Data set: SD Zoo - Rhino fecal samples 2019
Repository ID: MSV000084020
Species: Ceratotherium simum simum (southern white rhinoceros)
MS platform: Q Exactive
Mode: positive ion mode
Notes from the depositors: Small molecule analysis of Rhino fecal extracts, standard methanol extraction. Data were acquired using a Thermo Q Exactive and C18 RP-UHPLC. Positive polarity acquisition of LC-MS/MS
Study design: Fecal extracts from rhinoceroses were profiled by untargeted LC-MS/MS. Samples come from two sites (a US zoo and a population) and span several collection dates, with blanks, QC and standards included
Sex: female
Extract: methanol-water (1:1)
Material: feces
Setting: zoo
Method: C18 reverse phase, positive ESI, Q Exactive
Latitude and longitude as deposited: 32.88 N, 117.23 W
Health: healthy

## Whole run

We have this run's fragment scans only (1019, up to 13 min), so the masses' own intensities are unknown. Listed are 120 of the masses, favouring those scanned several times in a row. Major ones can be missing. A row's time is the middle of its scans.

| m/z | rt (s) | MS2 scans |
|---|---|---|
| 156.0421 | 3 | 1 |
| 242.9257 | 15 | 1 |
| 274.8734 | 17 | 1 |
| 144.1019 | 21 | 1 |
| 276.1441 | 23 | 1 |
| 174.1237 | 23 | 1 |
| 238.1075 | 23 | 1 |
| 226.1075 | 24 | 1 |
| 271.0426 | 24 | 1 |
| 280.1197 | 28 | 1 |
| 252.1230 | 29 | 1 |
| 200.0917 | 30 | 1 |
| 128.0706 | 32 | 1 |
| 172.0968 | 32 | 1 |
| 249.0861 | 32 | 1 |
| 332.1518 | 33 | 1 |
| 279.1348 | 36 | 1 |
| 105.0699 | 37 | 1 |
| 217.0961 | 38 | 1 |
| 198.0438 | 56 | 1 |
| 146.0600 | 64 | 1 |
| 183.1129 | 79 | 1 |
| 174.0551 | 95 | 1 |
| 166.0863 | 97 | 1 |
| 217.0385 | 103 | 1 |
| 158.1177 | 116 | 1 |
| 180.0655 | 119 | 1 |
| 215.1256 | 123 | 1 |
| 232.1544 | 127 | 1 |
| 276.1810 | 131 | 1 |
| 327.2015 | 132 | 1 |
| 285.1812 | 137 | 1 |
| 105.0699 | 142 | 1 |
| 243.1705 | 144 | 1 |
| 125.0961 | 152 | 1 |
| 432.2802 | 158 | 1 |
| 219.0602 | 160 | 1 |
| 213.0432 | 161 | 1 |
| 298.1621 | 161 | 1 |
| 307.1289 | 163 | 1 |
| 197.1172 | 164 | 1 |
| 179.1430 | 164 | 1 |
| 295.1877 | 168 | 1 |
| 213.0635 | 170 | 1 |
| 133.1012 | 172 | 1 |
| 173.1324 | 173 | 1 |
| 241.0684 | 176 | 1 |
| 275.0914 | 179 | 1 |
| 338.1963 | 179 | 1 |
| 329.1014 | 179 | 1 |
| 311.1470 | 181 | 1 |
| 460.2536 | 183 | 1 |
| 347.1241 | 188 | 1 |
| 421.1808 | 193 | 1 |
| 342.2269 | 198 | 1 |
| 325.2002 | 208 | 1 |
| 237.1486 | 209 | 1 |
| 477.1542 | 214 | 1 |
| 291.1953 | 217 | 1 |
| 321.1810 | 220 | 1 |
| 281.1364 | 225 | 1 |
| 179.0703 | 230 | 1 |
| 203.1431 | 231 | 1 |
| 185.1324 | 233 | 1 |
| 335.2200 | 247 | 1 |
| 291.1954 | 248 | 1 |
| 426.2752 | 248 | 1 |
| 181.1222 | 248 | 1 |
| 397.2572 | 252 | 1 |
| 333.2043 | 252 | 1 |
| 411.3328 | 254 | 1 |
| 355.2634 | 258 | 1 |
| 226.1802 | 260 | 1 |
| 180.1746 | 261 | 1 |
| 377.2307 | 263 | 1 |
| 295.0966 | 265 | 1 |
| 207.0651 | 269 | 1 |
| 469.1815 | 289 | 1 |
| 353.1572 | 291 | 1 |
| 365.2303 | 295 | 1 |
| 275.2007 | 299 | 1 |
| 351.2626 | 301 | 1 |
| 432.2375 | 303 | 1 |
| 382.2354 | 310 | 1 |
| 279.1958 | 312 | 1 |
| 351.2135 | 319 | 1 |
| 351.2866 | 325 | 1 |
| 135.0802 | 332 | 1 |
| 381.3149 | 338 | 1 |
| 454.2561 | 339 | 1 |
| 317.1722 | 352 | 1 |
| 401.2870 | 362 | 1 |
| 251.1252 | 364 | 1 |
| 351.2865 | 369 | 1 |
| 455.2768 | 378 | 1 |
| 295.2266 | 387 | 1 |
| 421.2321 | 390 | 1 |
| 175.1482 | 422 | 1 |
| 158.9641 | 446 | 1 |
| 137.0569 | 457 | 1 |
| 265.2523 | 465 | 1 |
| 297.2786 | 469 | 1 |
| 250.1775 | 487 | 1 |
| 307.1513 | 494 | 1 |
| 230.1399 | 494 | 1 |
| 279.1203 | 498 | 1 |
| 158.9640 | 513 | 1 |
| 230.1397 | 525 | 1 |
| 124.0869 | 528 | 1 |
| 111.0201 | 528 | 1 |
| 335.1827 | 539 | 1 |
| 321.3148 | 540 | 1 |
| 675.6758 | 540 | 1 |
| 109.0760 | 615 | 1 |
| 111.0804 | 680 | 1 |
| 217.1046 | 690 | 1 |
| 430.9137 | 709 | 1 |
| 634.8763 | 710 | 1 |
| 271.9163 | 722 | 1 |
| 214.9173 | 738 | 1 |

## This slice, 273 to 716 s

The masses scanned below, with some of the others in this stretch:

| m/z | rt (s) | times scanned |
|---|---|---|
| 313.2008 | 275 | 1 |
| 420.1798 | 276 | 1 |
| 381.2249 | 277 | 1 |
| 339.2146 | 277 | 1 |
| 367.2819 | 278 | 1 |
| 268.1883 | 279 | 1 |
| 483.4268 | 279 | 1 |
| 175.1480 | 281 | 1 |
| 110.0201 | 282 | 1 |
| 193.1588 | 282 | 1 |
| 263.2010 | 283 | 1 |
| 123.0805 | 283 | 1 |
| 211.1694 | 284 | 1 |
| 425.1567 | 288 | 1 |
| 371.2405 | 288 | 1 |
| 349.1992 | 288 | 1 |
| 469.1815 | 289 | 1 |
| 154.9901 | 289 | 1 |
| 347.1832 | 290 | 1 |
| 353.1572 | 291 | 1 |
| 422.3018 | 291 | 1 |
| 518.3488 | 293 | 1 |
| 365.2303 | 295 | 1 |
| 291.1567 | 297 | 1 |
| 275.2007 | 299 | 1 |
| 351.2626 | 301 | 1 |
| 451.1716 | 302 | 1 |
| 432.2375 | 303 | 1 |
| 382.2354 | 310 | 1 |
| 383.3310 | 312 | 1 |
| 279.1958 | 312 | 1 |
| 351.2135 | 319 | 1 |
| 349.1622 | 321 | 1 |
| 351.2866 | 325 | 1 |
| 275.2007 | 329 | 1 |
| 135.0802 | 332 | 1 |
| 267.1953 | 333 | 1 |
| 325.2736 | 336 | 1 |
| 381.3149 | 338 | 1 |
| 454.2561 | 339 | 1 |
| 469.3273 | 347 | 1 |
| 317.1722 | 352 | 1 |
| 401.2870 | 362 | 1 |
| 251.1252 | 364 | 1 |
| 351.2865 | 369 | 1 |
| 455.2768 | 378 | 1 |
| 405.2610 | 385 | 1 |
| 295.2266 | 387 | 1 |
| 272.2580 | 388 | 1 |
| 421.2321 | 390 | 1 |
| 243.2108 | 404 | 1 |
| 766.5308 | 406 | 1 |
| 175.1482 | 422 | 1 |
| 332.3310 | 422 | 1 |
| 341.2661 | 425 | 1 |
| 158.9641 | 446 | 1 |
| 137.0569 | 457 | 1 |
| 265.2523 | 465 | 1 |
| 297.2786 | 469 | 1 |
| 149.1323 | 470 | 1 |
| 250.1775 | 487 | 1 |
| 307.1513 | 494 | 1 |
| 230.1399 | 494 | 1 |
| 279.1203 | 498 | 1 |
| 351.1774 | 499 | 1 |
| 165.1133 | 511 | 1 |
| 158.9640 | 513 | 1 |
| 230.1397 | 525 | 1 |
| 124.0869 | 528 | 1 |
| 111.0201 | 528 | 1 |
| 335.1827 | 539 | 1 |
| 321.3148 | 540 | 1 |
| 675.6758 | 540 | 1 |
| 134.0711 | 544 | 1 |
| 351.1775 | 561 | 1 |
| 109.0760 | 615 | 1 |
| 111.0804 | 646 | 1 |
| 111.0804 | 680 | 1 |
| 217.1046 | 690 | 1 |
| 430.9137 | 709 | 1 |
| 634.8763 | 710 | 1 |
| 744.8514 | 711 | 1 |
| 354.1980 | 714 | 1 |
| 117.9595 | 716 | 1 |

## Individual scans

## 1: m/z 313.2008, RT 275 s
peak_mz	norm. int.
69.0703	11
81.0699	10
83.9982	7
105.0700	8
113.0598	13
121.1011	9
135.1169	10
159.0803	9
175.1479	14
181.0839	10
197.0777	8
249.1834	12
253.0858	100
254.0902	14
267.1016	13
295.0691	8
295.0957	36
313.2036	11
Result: Fragments with one fitting formula: 135.1169 C10H15+, 121.1011 C9H13+, 113.0598 C6H9O2+, 105.0700 C8H9+, 81.0699 C6H9+, 69.0703 C5H9+.

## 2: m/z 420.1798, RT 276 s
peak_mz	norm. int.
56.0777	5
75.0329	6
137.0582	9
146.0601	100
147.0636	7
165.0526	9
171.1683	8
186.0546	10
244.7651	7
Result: Tentative formulas, best first: C17H30N3O7S+, score 0.17.

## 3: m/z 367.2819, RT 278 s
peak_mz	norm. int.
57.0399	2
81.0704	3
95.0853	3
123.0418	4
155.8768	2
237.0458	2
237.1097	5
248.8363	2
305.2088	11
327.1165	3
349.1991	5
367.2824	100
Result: Best ion formula, uncertain: C20H40NaO4+. This scan alone may not settle the call.

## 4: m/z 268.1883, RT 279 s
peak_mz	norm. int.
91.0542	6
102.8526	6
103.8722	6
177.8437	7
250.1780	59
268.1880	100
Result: Ion C13H27NNaO3+, likely [M+Na]+ of C13H27NO3; structure open. (p = 0.72).
Peak formulas, by exact mass: 91.0542: C7H7+; 250.1780: C13H25NNaO2+; 268.1880: C13H27NNaO3+ precursor
Candidates for C13H27NO3 [M+Na]+, with the chance of each: O=C(O)CCNCCCCCCCCCCO (in silico), p=10%; something else, p=90%

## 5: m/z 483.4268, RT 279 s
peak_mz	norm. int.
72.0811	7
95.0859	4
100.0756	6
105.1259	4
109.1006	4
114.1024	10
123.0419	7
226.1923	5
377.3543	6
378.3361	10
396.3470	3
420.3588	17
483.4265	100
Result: Ion C27H55N4O3+, likely [M+H]+ of C27H54N4O3; structure open. (p = 0.89).
Peak formulas, by exact mass: 72.0811: C4H10N+; 95.0859: C7H11+; 100.0756: C5H10NO+; 109.1006: C8H13+; 114.1024: C5H12N3+; 123.0419: C5H5N3O+•; 226.1923: C12H24N3O+; 378.3361: C24H44NO2+; 396.3470: C24H46NO3+; 420.3588: C25H46N3O2+; 483.4265: C27H55N4O3+ precursor
Candidates for C27H54N4O3 [M+H]+, with the chance of each: N=C(N)NCCCCNC(=O)CCCCCCCCCCCCCCCCCCCCC(=O)O (in silico), p=13%; CN(C)C(=N)NCCCCNC(=O)CCCCCCCCCCCCCCCCCCC(=O)O (in silico), p=8%; something else, p=79%

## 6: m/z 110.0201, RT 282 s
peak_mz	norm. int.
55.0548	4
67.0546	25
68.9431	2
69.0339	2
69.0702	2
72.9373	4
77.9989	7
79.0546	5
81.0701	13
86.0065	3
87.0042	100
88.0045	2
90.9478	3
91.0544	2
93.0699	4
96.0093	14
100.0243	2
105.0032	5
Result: Not annotated.

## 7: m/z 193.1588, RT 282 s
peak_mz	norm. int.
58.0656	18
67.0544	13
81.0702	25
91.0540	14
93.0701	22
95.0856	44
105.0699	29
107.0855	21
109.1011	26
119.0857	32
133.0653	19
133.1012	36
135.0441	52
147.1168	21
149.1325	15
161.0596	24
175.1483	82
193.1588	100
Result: Ion formula C13H21O+; adduct and structure open. (p = 1.00).
Peak formulas, by exact mass: 67.0544: C5H7+; 81.0702: C6H9+; 91.0540: C7H7+; 93.0701: C7H9+; 95.0856: C7H11+; 105.0699: C8H9+; 107.0855: C8H11+; 109.1011: C8H13+; 119.0857: C9H11+; 133.1012: C10H13+; 147.1168: C11H15+; 149.1325: C11H17+; 175.1483: C13H19+; 193.1588: C13H21O+ precursor

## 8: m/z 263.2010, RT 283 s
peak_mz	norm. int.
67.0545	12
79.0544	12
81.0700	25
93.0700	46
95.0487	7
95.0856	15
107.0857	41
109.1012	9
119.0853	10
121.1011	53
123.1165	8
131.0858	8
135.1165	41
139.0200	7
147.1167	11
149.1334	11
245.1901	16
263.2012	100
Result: A weak lead: FA 17:3;O, C17H28O3, [M+H-H2O]+. (p = 0.55).
Peak formulas, by exact mass: 67.0545: C5H7+; 79.0544: C6H7+; 81.0700: C6H9+; 93.0700: C7H9+; 95.0487: C6H7O+; 95.0856: C7H11+; 107.0857: C8H11+; 109.1012: C8H13+; 119.0853: C9H11+; 121.1011: C9H13+; 123.1165: C9H15+; 131.0858: C10H11+; 135.1165: C10H15+; 147.1167: C11H15+; 149.1334: C11H17+; 245.1901: C17H25O+; 263.2012: C17H27O2+ precursor

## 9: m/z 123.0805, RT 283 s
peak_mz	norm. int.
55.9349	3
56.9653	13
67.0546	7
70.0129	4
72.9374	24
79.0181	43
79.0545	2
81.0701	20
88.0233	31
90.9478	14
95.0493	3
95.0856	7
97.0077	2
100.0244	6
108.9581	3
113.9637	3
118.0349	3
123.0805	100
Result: Ion C8H11O+, likely [M+H]+ of C8H10O; structure open.

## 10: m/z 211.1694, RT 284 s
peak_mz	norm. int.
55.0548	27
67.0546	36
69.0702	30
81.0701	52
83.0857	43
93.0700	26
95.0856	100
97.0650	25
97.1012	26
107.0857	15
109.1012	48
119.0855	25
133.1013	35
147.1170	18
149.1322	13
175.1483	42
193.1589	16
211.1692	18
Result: Likely the lipid FA 13:1;O (C13H24O3, [M+H-H2O]+). (p = 0.74).
Peak formulas, by exact mass: 55.0548: C4H7+; 67.0546: C5H7+; 69.0702: C5H9+; 81.0701: C6H9+; 83.0857: C6H11+; 93.0700: C7H9+; 95.0856: C7H11+; 97.0650: C6H9O+; 97.1012: C7H13+; 107.0857: C8H11+; 109.1012: C8H13+; 133.1013: C10H13+; 147.1170: C11H15+; 149.1322: C11H17+; 175.1483: C13H19+; 193.1589: C13H21O+; 211.1692: C13H23O2+ precursor

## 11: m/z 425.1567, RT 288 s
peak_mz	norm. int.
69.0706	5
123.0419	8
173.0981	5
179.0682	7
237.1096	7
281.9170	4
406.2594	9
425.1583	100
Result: Best ion formula, uncertain: C22H26NaO7+. (p = 0.74).
Peak formulas, by exact mass: 69.0706: C5H9+; 123.0419: C5H8NaO2+; 179.0682: C8H12NaO3+; 237.1096: C11H18NaO4+; 425.1583: C22H26NaO7+ precursor

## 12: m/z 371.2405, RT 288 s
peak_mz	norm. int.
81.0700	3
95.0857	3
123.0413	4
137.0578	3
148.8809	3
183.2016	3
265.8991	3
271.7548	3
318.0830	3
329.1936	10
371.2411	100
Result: Best ion formula, uncertain: C18H36NaO6+. (p = 0.87).
Peak formulas, by exact mass: 81.0700: C6H9+; 95.0857: C7H11+; 123.0413: C5H8NaO2+; 137.0578: C6H10NaO2+; 329.1936: C15H30NaO6+; 371.2411: C18H36NaO6+ precursor

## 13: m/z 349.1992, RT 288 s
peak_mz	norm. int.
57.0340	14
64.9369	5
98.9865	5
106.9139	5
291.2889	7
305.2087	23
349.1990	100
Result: Losses from the precursor: CO2 to 305.2087. Fragments with one fitting formula: 57.0340 C3H5O+.

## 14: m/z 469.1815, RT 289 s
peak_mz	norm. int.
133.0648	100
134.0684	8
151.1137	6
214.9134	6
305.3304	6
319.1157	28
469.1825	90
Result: Best ion formula, uncertain: C24H30NaO8+. (p = 0.54).
Peak formulas, by exact mass: 133.0648: C9H9O+; 319.1157: C15H20NaO6+; 469.1825: C24H30NaO8+ precursor

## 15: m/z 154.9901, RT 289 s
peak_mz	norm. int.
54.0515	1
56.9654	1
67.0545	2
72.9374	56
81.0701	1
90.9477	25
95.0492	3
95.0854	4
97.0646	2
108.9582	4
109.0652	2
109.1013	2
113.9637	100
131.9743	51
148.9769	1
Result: Reads as inorganic or metal-containing ion. (p = 0.80)

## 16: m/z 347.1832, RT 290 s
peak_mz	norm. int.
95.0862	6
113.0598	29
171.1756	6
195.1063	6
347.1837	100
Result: Best ion formula, uncertain: C18H28NaO5+. Another ion of the same compound would help confirm this. (p = 0.56).
Peak formulas, by exact mass: 95.0862: C7H11+; 113.0598: C6H9O2+; 347.1837: C18H28NaO5+ precursor

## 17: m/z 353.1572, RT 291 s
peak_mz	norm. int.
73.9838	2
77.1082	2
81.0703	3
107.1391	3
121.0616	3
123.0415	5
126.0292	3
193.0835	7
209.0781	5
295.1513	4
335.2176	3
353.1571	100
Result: Best ion formula, uncertain: C16H26NaO7+. (p = 0.70).
Peak formulas, by exact mass: 81.0703: C6H9+; 121.0616: C6H10NaO+; 123.0415: C5H8NaO2+; 193.0835: C9H14NaO3+; 209.0781: C9H14NaO4+; 295.1513: C14H24NaO5+; 353.1571: C16H26NaO7+ precursor

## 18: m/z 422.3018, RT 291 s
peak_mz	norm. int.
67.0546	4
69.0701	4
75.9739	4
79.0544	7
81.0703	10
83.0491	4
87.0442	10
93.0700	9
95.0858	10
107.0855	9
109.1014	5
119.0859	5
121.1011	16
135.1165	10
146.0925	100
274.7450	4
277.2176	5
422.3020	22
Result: Ion C23H40N3O4+, likely [M+H]+ of C23H39N3O4; structure open. (p = 0.70).
Peak formulas, by exact mass: 67.0546: C5H7+; 69.0701: C5H9+; 79.0544: C6H7+; 81.0703: C6H9+; 83.0491: C5H7O+; 87.0442: C4H7O2+; 93.0700: C7H9+; 95.0858: C7H11+; 107.0855: C8H11+; 109.1014: C8H13+; 119.0859: C9H11+; 121.1011: C9H13+; 135.1165: C10H15+; 146.0925: C5H12N3O2+; 422.3020: C23H40N3O4+ precursor

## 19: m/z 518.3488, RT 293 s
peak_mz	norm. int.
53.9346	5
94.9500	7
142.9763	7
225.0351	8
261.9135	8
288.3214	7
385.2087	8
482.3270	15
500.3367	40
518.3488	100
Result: Best ion formula, uncertain: C30H48NO6+. This scan alone may not settle the call. (p = 0.72).
Peak formulas, by exact mass: 482.3270: C30H44NO4+; 500.3367: C30H46NO5+; 518.3488: C30H48NO6+ precursor

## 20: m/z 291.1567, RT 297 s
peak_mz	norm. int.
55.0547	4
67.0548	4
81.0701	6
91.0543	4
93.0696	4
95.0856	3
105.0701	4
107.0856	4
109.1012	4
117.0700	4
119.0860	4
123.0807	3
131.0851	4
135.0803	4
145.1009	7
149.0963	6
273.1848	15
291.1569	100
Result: Ion C15H24NaO4+, likely [M+Na]+ of C15H24O4; structure open. (p = 0.73).
Peak formulas, by exact mass: 55.0547: C4H7+; 67.0548: C5H7+; 81.0701: C6H9+; 91.0543: C7H7+; 93.0696: C7H9+; 95.0856: C7H11+; 105.0701: C8H9+; 107.0856: C8H11+; 109.1012: C8H13+; 117.0700: C9H9+; 119.0860: C9H11+; 123.0807: C8H11O+; 131.0851: C10H11+; 135.0803: C9H11O+; 145.1009: C11H13+; 149.0963: C10H13O+; 291.1569: C15H24NaO4+ precursor

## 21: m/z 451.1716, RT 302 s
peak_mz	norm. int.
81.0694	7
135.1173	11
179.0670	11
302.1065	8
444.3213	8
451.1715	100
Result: Best ion formula, uncertain: C24H28NaO7+. Another ion of the same compound would help confirm this. (p = 0.61).
Peak formulas, by exact mass: 81.0694: C6H9+; 135.1173: C10H15+; 179.0670: C8H12NaO3+; 451.1715: C24H28NaO7+ precursor

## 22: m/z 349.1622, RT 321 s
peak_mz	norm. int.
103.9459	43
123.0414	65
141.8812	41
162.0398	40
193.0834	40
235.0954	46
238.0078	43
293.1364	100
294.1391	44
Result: Best ion formula, uncertain: C17H26NaO6+.

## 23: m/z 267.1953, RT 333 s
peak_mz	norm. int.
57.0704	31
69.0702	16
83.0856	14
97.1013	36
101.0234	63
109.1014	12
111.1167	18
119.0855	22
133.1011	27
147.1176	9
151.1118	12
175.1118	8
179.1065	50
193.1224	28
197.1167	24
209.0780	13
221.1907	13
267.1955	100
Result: Ion formula C16H27O3+; adduct and structure open. (p = 1.00).
Peak formulas, by exact mass: 57.0704: C4H9+; 69.0702: C5H9+; 83.0856: C6H11+; 97.1013: C7H13+; 101.0234: C4H5O3+; 109.1014: C8H13+; 111.1167: C8H15+; 119.0855: C9H11+; 133.1011: C10H13+; 147.1176: C11H15+; 151.1118: C10H15O+; 179.1065: C11H15O2+; 193.1224: C12H17O2+; 197.1167: C11H17O3+; 221.1907: C15H25O+; 267.1955: C16H27O3+ precursor

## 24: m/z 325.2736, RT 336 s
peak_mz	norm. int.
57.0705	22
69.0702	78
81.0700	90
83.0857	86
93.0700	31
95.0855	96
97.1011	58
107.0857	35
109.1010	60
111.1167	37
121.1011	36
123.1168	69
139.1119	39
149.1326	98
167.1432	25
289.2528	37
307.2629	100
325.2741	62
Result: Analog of FA 16:1; mass difference +70.0419, +C4H6O. (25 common, 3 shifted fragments) Formula C20H36O3, [M+H]+. The scaffold is a hypothesis.
Peak formulas, by exact mass: 57.0705: C4H9+; 69.0702: C5H9+; 81.0700: C6H9+; 83.0857: C6H11+; 93.0700: C7H9+; 95.0855: C7H11+; 97.1011: C7H13+; 107.0857: C8H11+; 109.1010: C8H13+; 111.1167: C8H15+; 121.1011: C9H13+; 123.1168: C9H15+; 139.1119: C9H15O+; 149.1326: C11H17+; 167.1432: C11H19O+; 289.2528: C20H33O+; 307.2629: C20H35O2+; 325.2741: C20H37O3+ precursor

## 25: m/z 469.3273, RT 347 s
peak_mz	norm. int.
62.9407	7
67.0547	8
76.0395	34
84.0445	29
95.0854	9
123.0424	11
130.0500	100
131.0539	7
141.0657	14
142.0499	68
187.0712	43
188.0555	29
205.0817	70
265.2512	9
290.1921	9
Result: Ion C25H45N2O6+, likely [M+H]+ of C25H44N2O6; structure open. (p = 0.98).
Peak formulas, by exact mass: 67.0547: C5H7+; 76.0395: C2H6NO2+; 84.0445: C4H6NO+; 95.0854: C7H11+; 130.0500: C5H8NO3+; 141.0657: C6H9N2O2+; 142.0499: C6H8NO3+; 187.0712: C7H11N2O4+; 188.0555: C7H10NO5+; 205.0817: C7H13N2O5+

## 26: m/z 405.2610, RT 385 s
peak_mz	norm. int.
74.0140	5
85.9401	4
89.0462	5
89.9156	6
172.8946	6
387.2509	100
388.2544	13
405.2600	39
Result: Ion C22H38NaO5+, likely [M+Na]+ of C22H38O5; structure open. (p = 0.90).
Peak formulas, by exact mass: 387.2509: C22H36NaO4+; 405.2600: C22H38NaO5+ precursor
Candidates for C22H38O5 [M+Na]+, with the chance of each: misoprostol, CCCCC(C)(O)CC=CC1C(O)CC(=O)C1CCCCCCC(=O)OC, p=39%; 15(R)-15-methyl Prostaglandin F2-alpha methyl ester, CCCCCC(C)(O)C=CC1C(O)CC(O)C1CC=CCCCC(=O)OC, p=4%; something else, p=57%

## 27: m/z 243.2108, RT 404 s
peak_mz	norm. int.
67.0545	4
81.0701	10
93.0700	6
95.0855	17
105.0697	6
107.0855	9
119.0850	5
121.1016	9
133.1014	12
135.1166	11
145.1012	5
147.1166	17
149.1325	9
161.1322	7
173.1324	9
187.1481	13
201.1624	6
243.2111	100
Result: Ion formula C18H27+; adduct and structure open. (p = 1.00).
Peak formulas, by exact mass: 67.0545: C5H7+; 81.0701: C6H9+; 93.0700: C7H9+; 95.0855: C7H11+; 105.0697: C8H9+; 107.0855: C8H11+; 119.0850: C9H11+; 121.1016: C9H13+; 133.1014: C10H13+; 135.1166: C10H15+; 145.1012: C11H13+; 147.1166: C11H15+; 149.1325: C11H17+; 161.1322: C12H17+; 173.1324: C13H17+; 187.1481: C14H19+; 243.2111: C18H27+ precursor

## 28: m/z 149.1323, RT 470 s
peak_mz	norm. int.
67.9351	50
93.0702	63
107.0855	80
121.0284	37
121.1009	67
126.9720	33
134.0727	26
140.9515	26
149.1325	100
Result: Ion C11H17+, likely [M+H-H2O]+ of C11H18O; structure open. This scan alone may not settle the call. (p = 0.76).
Peak formulas, by exact mass: 93.0702: C7H9+; 107.0855: C8H11+; 121.1009: C9H13+; 149.1325: C11H17+ precursor
Candidates for C11H18O [M+H-H2O]+, with the chance of each: 2,4-Undecadienal, CCCCCCC=CC=CC=O, p=31%; Nopol, CC1(C)C2CC=C(CCO)C1C2, p=6%; undeca-1,5,7-trien-4-ol, C=CCC(O)C=CC=CCCC, p=4%; something else, p=59%

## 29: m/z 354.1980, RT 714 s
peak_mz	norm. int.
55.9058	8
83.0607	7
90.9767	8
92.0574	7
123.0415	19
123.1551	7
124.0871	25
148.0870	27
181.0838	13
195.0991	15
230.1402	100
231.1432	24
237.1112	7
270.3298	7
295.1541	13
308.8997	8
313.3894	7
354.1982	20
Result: Fragments with one fitting formula: 148.0870 C8H10N3+, 124.0871 C6H10N3+, 83.0607 C4H7N2+.

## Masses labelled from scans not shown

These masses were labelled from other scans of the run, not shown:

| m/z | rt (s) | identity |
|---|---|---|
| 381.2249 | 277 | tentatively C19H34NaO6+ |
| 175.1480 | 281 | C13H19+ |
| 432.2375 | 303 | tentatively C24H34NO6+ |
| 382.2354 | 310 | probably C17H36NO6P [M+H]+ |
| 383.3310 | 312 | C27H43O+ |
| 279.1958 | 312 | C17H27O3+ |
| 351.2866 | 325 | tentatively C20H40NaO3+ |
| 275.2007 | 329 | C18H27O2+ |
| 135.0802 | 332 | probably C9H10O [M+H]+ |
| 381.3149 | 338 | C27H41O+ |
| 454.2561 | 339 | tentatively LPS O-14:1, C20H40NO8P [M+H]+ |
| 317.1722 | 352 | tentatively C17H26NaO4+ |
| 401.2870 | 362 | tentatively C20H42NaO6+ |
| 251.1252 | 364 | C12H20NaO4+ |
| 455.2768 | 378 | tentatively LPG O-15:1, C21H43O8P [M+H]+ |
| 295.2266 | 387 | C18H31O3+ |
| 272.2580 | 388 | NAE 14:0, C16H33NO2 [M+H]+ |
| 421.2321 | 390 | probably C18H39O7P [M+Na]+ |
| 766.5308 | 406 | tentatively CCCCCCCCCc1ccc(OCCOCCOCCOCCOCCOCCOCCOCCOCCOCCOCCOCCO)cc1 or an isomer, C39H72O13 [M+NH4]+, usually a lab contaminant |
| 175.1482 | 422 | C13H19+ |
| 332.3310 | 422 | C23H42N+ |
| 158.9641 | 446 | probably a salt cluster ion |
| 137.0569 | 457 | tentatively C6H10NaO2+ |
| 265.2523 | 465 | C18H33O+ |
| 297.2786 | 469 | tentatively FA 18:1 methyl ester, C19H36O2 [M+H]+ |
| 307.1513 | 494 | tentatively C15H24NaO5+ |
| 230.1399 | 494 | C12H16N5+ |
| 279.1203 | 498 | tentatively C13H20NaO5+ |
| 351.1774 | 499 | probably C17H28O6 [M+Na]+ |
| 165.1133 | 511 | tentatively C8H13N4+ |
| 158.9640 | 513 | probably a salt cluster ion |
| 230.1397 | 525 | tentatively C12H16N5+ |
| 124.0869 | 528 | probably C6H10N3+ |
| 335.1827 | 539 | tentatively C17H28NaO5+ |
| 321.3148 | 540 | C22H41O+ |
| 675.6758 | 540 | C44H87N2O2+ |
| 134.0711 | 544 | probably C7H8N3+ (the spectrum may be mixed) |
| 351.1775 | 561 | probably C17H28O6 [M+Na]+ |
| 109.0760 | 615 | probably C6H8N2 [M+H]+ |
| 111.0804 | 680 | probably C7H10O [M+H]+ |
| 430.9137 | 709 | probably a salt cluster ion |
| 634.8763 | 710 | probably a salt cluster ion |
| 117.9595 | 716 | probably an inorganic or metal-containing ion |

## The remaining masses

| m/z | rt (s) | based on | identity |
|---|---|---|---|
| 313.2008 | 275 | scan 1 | unknown |
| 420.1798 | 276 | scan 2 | unknown |
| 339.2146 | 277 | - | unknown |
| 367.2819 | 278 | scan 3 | tentatively C20H40NaO4+ |
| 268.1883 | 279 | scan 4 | probably C13H27NO3 [M+Na]+ |
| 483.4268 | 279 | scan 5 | probably C27H54N4O3 [M+H]+ |
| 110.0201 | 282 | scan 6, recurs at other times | unknown (perhaps background, or a peak's tail) |
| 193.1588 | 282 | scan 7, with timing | probably [M+H-2H2O]+ of the molecule that gives 211.1694 (likely FA 13:1;O) |
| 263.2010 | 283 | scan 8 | tentatively FA 17:3;O, C17H28O3 [M+H-H2O]+ |
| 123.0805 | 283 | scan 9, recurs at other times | probably C8H10O [M+H]+ (perhaps background, or a peak's tail) |
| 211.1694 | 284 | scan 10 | likely FA 13:1;O, C13H24O3 [M+H-H2O]+ |
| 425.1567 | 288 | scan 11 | tentatively C22H26NaO7+ |
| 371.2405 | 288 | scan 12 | tentatively C18H36NaO6+ |
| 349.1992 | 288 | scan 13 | unknown |
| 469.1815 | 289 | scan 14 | tentatively C24H30NaO8+ |
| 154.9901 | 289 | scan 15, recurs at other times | probably an inorganic or metal-containing ion (perhaps background, or a peak's tail) |
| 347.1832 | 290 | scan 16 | tentatively C18H28NaO5+ |
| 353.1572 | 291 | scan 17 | tentatively C16H26NaO7+ |
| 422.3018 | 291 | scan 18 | probably C23H39N3O4 [M+H]+ |
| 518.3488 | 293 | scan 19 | tentatively C30H48NO6+ |
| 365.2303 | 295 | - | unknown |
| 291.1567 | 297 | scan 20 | probably C15H24O4 [M+Na]+ |
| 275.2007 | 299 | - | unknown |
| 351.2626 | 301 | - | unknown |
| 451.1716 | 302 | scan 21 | tentatively C24H28NaO7+ |
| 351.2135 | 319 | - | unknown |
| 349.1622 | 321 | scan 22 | tentatively C17H26NaO6+ |
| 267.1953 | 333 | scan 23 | C16H27O3+ |
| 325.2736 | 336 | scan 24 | probably C20H36O3 [M+H]+ |
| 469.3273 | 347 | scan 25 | probably C25H44N2O6 [M+H]+ |
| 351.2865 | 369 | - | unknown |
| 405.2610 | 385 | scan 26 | probably C22H38O5 [M+Na]+ |
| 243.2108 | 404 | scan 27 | C18H27+ |
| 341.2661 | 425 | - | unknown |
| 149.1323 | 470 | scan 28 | probably C11H18O [M+H-H2O]+ |
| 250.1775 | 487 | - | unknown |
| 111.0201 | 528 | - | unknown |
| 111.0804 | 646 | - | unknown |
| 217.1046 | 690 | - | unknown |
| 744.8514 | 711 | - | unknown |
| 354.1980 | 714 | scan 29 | unknown |

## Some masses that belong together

- At 284 s, 2 masses probably come from one molecule, likely FA 13:1;O (C13H24O3): 211.1694 [M+H-H2O]+ and 193.1588 [M+H-2H2O]+.